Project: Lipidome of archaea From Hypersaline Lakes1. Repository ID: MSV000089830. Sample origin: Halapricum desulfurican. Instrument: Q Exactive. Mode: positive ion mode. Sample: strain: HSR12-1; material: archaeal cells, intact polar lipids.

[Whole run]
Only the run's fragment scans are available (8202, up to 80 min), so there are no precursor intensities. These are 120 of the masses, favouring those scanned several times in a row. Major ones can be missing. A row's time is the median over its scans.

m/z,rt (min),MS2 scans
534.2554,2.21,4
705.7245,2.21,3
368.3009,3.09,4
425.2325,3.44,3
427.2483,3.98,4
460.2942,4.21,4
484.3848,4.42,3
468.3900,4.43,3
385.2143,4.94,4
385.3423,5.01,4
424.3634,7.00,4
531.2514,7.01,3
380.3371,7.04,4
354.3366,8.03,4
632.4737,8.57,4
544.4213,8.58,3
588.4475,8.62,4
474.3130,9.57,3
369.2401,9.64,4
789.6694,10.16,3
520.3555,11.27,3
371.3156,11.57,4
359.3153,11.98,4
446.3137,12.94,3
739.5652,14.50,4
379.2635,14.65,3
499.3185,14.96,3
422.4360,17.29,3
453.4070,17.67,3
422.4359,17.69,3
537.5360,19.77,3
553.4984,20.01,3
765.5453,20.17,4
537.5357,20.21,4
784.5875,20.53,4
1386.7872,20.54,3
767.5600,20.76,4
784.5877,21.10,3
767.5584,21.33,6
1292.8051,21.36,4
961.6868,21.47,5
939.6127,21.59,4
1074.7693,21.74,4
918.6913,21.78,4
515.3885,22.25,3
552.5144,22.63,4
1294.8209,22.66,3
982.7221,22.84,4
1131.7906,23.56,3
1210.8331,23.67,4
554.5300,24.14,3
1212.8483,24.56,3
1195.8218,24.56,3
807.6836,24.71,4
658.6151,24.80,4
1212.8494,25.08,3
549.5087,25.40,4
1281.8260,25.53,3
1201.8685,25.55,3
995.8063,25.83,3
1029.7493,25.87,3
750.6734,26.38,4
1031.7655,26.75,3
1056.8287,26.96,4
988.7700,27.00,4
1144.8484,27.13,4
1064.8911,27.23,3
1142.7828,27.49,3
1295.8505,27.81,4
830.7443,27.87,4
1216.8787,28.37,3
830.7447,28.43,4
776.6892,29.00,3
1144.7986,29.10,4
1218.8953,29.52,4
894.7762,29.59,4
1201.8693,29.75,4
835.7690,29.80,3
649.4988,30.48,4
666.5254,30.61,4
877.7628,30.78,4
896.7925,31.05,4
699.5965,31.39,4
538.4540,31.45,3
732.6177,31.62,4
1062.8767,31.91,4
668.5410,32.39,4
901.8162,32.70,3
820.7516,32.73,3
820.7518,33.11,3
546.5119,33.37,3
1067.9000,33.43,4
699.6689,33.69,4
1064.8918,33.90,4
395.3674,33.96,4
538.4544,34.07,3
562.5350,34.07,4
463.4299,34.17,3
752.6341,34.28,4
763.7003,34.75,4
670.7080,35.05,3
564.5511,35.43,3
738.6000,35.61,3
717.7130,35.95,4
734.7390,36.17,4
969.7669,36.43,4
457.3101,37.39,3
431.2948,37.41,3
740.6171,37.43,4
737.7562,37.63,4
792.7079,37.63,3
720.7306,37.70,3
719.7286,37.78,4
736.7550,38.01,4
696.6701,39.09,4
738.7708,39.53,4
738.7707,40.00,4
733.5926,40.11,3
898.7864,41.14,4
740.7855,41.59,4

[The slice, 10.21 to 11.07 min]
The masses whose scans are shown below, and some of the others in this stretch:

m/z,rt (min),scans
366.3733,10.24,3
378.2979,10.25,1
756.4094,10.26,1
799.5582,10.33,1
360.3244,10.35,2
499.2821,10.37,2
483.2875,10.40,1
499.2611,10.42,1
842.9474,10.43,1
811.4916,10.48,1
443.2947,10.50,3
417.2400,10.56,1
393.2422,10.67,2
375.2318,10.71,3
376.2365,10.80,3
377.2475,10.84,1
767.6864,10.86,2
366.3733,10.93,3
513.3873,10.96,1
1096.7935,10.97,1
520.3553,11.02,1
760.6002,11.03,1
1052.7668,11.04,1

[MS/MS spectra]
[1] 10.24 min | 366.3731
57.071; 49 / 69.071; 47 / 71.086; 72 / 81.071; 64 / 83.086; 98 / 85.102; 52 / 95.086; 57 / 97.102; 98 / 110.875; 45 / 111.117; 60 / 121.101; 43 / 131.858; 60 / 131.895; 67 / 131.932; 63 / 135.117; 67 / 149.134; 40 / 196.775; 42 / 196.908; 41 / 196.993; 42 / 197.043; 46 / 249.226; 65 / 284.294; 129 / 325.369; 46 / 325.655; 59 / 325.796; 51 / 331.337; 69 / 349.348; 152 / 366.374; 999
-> Ion formula C24H48NO+; adduct and structure open.
Fragment ions:
- m/z 57.071 C4H9+
- m/z 69.071 C5H9+
- m/z 71.086 C5H11+
- m/z 81.071 C6H9+
- m/z 83.086 C6H11+
- m/z 85.102 C6H13+
- m/z 95.086 C7H11+
- m/z 97.102 C7H13+
- m/z 111.117 C8H15+
- m/z 121.101 C9H13+
- m/z 135.117 C10H15+
- m/z 149.134 C11H17+
- m/z 331.337 C24H43+ (loss of H2O + NH3)
- m/z 349.348 C24H45O+ (loss of NH3)
- m/z 366.374 C24H48NO+ (precursor)

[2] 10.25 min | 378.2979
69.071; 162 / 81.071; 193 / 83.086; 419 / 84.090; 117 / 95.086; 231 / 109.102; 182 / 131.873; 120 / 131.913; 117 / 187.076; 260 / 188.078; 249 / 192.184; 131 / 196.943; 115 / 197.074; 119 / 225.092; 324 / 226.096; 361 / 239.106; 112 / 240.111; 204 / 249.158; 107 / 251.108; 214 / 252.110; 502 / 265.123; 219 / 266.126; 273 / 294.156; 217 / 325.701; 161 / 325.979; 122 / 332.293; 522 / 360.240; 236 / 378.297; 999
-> Mass differences fit CH2O2 to 332.293. By mass alone: 109.102 C8H13+, 95.086 C7H11+, 83.086 C6H11+, 81.071 C6H9+, 69.071 C5H9+. No confident formula. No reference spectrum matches.

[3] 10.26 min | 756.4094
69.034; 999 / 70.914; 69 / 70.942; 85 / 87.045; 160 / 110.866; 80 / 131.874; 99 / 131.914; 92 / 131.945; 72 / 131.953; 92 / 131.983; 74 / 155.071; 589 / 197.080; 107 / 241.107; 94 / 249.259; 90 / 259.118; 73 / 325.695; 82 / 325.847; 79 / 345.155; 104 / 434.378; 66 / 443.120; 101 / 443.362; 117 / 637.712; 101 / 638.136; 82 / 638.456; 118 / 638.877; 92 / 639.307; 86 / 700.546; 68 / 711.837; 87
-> By mass alone: 155.071 C8H11O3+, 87.045 C4H7O2+. No confident formula. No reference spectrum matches.

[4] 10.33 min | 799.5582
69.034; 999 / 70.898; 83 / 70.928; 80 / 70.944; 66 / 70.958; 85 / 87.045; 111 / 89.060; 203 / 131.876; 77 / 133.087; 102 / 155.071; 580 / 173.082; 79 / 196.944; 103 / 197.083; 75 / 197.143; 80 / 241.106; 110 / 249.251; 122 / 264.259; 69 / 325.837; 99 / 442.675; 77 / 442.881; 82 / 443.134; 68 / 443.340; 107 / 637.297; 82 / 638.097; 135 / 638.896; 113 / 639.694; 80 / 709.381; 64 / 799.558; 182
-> By mass alone: 155.071 C8H11O3+, 133.087 C6H13O3+, 89.060 C4H9O2+, 87.045 C4H7O2+. No confident formula. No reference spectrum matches.

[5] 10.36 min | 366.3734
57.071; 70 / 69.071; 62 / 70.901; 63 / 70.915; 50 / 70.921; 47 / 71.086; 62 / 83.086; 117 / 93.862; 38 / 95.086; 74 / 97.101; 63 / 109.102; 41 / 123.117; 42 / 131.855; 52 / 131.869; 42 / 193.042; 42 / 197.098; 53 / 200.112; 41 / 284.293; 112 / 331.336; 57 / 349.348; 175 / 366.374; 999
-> Ion formula C24H48NO+; adduct and structure open.
Fragment ions:
- m/z 57.071 C4H9+
- m/z 69.071 C5H9+
- m/z 71.086 C5H11+
- m/z 83.086 C6H11+
- m/z 95.086 C7H11+
- m/z 97.101 C7H13+
- m/z 109.102 C8H13+
- m/z 123.117 C9H15+
- m/z 349.348 C24H45O+ (loss of NH3)
- m/z 366.374 C24H48NO+ (precursor)

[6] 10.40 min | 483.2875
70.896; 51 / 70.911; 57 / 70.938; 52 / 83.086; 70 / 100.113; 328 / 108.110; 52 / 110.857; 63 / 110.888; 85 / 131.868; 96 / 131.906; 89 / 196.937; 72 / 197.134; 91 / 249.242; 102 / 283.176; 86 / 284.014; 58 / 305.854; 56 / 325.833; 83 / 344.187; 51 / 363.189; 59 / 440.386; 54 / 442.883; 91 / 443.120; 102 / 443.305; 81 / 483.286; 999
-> By mass alone: 100.113 C6H14N+, 83.086 C6H11+. No confident formula. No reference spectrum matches.

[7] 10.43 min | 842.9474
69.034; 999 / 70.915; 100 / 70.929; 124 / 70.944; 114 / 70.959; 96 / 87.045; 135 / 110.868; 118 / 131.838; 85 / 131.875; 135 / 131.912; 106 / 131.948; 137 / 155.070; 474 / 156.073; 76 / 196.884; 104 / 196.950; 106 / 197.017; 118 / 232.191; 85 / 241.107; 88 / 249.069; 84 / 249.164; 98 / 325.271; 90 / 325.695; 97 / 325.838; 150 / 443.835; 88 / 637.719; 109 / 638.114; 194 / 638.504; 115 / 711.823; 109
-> By mass alone: 87.045 C4H7O2+, 69.034 C4H5O+. No confident formula. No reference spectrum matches.

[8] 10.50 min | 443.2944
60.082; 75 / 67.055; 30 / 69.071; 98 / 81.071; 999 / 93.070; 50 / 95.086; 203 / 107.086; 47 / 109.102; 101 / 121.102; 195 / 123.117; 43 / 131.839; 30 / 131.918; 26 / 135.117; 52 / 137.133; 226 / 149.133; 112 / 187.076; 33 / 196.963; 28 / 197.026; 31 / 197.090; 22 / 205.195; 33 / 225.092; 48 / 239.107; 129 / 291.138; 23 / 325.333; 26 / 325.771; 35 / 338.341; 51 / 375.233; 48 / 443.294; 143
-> Ion formula C31H39O2+; adduct and structure open. Class: Prenol lipids.
Fragment ions:
- m/z 69.071 C5H9+
- m/z 81.071 C6H9+
- m/z 93.070 C7H9+
- m/z 95.086 C7H11+
- m/z 107.086 C8H11+
- m/z 109.102 C8H13+
- m/z 121.102 C9H13+
- m/z 123.117 C9H15+
- m/z 135.117 C10H15+
- m/z 137.133 C10H17+
- m/z 149.133 C11H17+
- m/z 225.092 C15H13O2+
- m/z 375.233 C26H31O2+ (loss of C5H8)
- m/z 443.294 C31H39O2+ (precursor)

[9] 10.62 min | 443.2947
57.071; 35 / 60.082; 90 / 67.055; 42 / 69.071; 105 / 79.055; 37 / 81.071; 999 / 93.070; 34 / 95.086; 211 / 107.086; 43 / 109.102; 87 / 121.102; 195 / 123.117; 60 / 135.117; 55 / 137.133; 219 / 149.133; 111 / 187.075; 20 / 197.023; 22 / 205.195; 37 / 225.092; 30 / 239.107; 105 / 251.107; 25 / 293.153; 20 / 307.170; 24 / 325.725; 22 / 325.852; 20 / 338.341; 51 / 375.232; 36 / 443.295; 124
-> Ion formula C31H39O2+; adduct and structure open. Class: Prenol lipids.
Fragment ions:
- m/z 67.055 C5H7+
- m/z 69.071 C5H9+
- m/z 81.071 C6H9+
- m/z 95.086 C7H11+
- m/z 107.086 C8H11+
- m/z 109.102 C8H13+
- m/z 121.102 C9H13+
- m/z 123.117 C9H15+
- m/z 135.117 C10H15+
- m/z 137.133 C10H17+
- m/z 149.133 C11H17+
- m/z 239.107 C16H15O2+
- m/z 443.295 C31H39O2+ (precursor)

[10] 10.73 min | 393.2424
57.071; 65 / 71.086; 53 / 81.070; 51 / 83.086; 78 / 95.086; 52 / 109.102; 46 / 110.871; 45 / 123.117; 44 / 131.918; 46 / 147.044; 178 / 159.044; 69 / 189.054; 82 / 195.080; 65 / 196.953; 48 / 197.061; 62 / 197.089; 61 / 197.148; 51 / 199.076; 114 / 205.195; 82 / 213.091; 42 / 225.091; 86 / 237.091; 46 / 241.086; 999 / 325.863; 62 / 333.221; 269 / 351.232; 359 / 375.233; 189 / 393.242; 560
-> Mass differences fit H2O to 375.233, C2H2O to 351.232. By mass alone: 95.086 C7H11+, 83.086 C6H11+, 81.070 C6H9+. Tentative formulas, best first: C18H37N2O5S+, score 0.16. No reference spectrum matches.

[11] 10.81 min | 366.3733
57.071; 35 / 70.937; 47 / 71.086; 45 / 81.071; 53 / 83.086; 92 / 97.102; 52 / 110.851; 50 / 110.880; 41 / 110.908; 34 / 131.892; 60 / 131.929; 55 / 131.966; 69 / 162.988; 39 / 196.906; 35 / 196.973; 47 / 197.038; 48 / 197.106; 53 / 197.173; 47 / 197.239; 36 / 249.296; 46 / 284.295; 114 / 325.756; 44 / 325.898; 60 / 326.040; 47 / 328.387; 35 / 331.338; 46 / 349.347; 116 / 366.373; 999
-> Ion formula C24H48NO+; adduct and structure open.

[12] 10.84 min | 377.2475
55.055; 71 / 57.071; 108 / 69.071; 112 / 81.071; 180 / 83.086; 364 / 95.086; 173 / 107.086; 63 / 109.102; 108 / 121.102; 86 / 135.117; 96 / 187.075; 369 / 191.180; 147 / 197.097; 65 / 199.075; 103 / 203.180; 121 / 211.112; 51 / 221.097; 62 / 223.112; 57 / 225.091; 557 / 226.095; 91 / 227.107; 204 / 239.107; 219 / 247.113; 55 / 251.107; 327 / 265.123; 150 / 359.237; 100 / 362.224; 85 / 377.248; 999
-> Tentative composition C26H33O2+.
Fragment ions:
- m/z 55.055 C4H7+
- m/z 57.071 C4H9+
- m/z 69.071 C5H9+
- m/z 81.071 C6H9+
- m/z 83.086 C6H11+
- m/z 95.086 C7H11+
- m/z 107.086 C8H11+
- m/z 109.102 C8H13+
- m/z 121.102 C9H13+
- m/z 135.117 C10H15+
- m/z 187.075 C12H11O2+
- m/z 191.180 C14H23+
- m/z 197.097 C14H13O+
- m/z 203.180 C15H23+
- m/z 211.112 C15H15O+
- m/z 221.097 C16H13O+
- m/z 223.112 C16H15O+
- m/z 225.091 C15H13O2+
- m/z 227.107 C15H15O2+
- m/z 239.107 C16H15O2+
- m/z 247.113 C18H15O+
- m/z 377.248 C26H33O2+ (precursor)
Candidates for C26H32O2 [M+H]+, with the chance of each:
- 0.38 CC(C)=CCCC(C)=CCCC(C)=CCC1=C(C)C(=O)c2ccccc2C1=O
- 0.08 CC(C)=CCCC(C)=CCCC1(C)C=Cc2c(C)c(O)c3ccccc3c2O1
- 0.54 something else

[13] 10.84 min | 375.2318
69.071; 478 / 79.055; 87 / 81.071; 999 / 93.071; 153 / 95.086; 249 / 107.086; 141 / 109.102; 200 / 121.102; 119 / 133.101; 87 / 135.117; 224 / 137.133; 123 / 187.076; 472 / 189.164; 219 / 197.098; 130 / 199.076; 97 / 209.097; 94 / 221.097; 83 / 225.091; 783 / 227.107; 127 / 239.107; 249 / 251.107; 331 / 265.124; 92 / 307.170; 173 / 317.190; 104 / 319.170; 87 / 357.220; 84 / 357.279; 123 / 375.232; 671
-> Tentative composition C26H31O2+.
Fragment ions:
- m/z 69.071 C5H9+
- m/z 79.055 C6H7+
- m/z 81.071 C6H9+
- m/z 93.071 C7H9+
- m/z 95.086 C7H11+
- m/z 107.086 C8H11+
- m/z 109.102 C8H13+
- m/z 121.102 C9H13+
- m/z 133.101 C10H13+
- m/z 135.117 C10H15+
- m/z 137.133 C10H17+
- m/z 187.076 C12H11O2+
- m/z 189.164 C14H21+
- m/z 197.098 C14H13O+
- m/z 199.076 C13H11O2+
- m/z 209.097 C15H13O+
- m/z 221.097 C16H13O+
- m/z 227.107 C15H15O2+
- m/z 239.107 C16H15O2+
- m/z 251.107 C17H15O2+
- m/z 265.124 C18H17O2+
- m/z 307.170 C21H23O2+ (loss of C5H8)
- m/z 375.232 C26H31O2+ (precursor)

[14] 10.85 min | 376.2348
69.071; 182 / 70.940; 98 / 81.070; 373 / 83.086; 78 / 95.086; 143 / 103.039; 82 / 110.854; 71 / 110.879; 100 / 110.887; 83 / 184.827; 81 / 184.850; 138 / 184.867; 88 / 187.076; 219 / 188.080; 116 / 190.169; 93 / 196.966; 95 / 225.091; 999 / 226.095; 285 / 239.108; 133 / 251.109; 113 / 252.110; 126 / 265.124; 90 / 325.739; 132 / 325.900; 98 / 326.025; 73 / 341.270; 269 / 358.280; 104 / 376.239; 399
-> Tentative composition C26H31O2+. The selected precursor is its M+1 isotope peak.

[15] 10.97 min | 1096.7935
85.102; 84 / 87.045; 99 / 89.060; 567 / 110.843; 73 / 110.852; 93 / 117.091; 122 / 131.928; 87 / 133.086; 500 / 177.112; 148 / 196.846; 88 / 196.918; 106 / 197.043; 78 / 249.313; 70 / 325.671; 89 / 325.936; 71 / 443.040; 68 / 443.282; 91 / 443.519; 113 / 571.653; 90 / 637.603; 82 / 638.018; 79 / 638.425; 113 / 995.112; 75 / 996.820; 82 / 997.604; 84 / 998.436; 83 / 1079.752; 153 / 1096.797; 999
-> By mass alone: 133.086 C6H13O3+, 117.091 C6H13O2+, 89.060 C4H9O2+, 87.045 C4H7O2+, 85.102 C6H13+. No confident formula. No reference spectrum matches.

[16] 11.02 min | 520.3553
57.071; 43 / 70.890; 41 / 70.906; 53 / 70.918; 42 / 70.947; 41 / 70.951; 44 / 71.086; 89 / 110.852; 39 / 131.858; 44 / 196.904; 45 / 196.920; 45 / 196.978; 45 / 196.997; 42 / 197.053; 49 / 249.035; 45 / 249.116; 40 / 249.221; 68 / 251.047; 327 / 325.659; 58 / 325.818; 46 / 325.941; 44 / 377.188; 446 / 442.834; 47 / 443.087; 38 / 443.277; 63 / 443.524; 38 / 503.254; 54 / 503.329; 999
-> Ion C30H51NO4P+, likely [M+NH4]+ of C30H47O4P; structure open.

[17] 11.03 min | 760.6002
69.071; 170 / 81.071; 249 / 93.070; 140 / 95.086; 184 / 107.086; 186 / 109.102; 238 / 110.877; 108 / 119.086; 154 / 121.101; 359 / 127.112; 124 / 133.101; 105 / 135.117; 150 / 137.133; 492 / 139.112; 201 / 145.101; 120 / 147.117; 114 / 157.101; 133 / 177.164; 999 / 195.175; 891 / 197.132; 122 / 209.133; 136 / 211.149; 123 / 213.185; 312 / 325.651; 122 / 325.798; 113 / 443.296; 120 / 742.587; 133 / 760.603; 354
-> By mass alone: 147.117 C11H15+, 137.133 C10H17+, 127.112 C8H15O+, 121.101 C9H13+, 119.086 C9H11+, 109.102 C8H13+, 107.086 C8H11+, 95.086 C7H11+, 93.070 C7H9+, 81.071 C6H9+, 69.071 C5H9+. No confident formula. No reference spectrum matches.

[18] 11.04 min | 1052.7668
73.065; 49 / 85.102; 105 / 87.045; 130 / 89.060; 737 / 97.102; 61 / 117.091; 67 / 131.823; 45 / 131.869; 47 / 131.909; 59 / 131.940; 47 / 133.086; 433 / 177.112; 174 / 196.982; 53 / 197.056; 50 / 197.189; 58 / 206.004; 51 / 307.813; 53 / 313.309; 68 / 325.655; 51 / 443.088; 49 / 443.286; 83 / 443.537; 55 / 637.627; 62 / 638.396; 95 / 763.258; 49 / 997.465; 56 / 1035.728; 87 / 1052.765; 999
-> Tentatively CCCCCCCCCCCCCCCCOCCOCCOCCOCCOCCOCCOCCOCCOCCOCCOCCOCCOCCOCCOCCOCCOCCOCCO or a related isomer (C52H106O19, [M+NH4]+). Class: Organooxygen compounds.
Fragment ions:
- m/z 73.065 C4H9O+
- m/z 85.102 C6H13+
- m/z 87.045 C4H7O2+
- m/z 89.060 C4H9O2+
- m/z 97.102 C7H13+
- m/z 117.091 C6H13O2+
- m/z 133.086 C6H13O3+
- m/z 177.112 C8H17O4+
- m/z 443.286 C20H43O10+
- m/z 1052.765 C52H110NO19+ (precursor)

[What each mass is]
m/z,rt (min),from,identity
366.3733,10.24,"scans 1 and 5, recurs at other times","C24H48NO+ (perhaps background, or a peak's tail)"
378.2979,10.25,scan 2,unknown
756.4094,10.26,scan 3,unknown
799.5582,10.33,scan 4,unknown
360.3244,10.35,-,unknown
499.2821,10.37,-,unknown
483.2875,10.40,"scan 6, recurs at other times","unknown (perhaps background, or a peak's tail)"
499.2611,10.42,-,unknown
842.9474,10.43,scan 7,unknown
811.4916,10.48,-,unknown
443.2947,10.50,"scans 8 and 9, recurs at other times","C31H39O2+ (perhaps background, or a peak's tail)"
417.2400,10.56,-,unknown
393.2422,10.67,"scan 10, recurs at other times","unknown (perhaps background, or a peak's tail)"
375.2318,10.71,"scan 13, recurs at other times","tentatively C26H31O2+ (perhaps background, or a peak's tail)"
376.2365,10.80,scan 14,perhaps an isotope peak of C26H31O2+
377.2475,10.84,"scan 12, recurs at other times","tentatively C26H33O2+ (perhaps background, or a peak's tail)"
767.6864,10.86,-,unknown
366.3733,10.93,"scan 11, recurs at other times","probably C24H48NO+ (perhaps background, or a peak's tail)"
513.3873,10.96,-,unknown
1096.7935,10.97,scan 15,unknown
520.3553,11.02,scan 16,probably C30H47O4P [M+NH4]+
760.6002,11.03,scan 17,unknown
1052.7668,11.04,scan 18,"tentatively CCCCCCCCCCCCCCCCOCCOCCOCCOCCOCCOCCOCCOCCOCCOCCOCCOCCOCCOCCOCCOCCOCCOCCO or an isomer, C52H106O19 [M+NH4]+, usually a lab contaminant"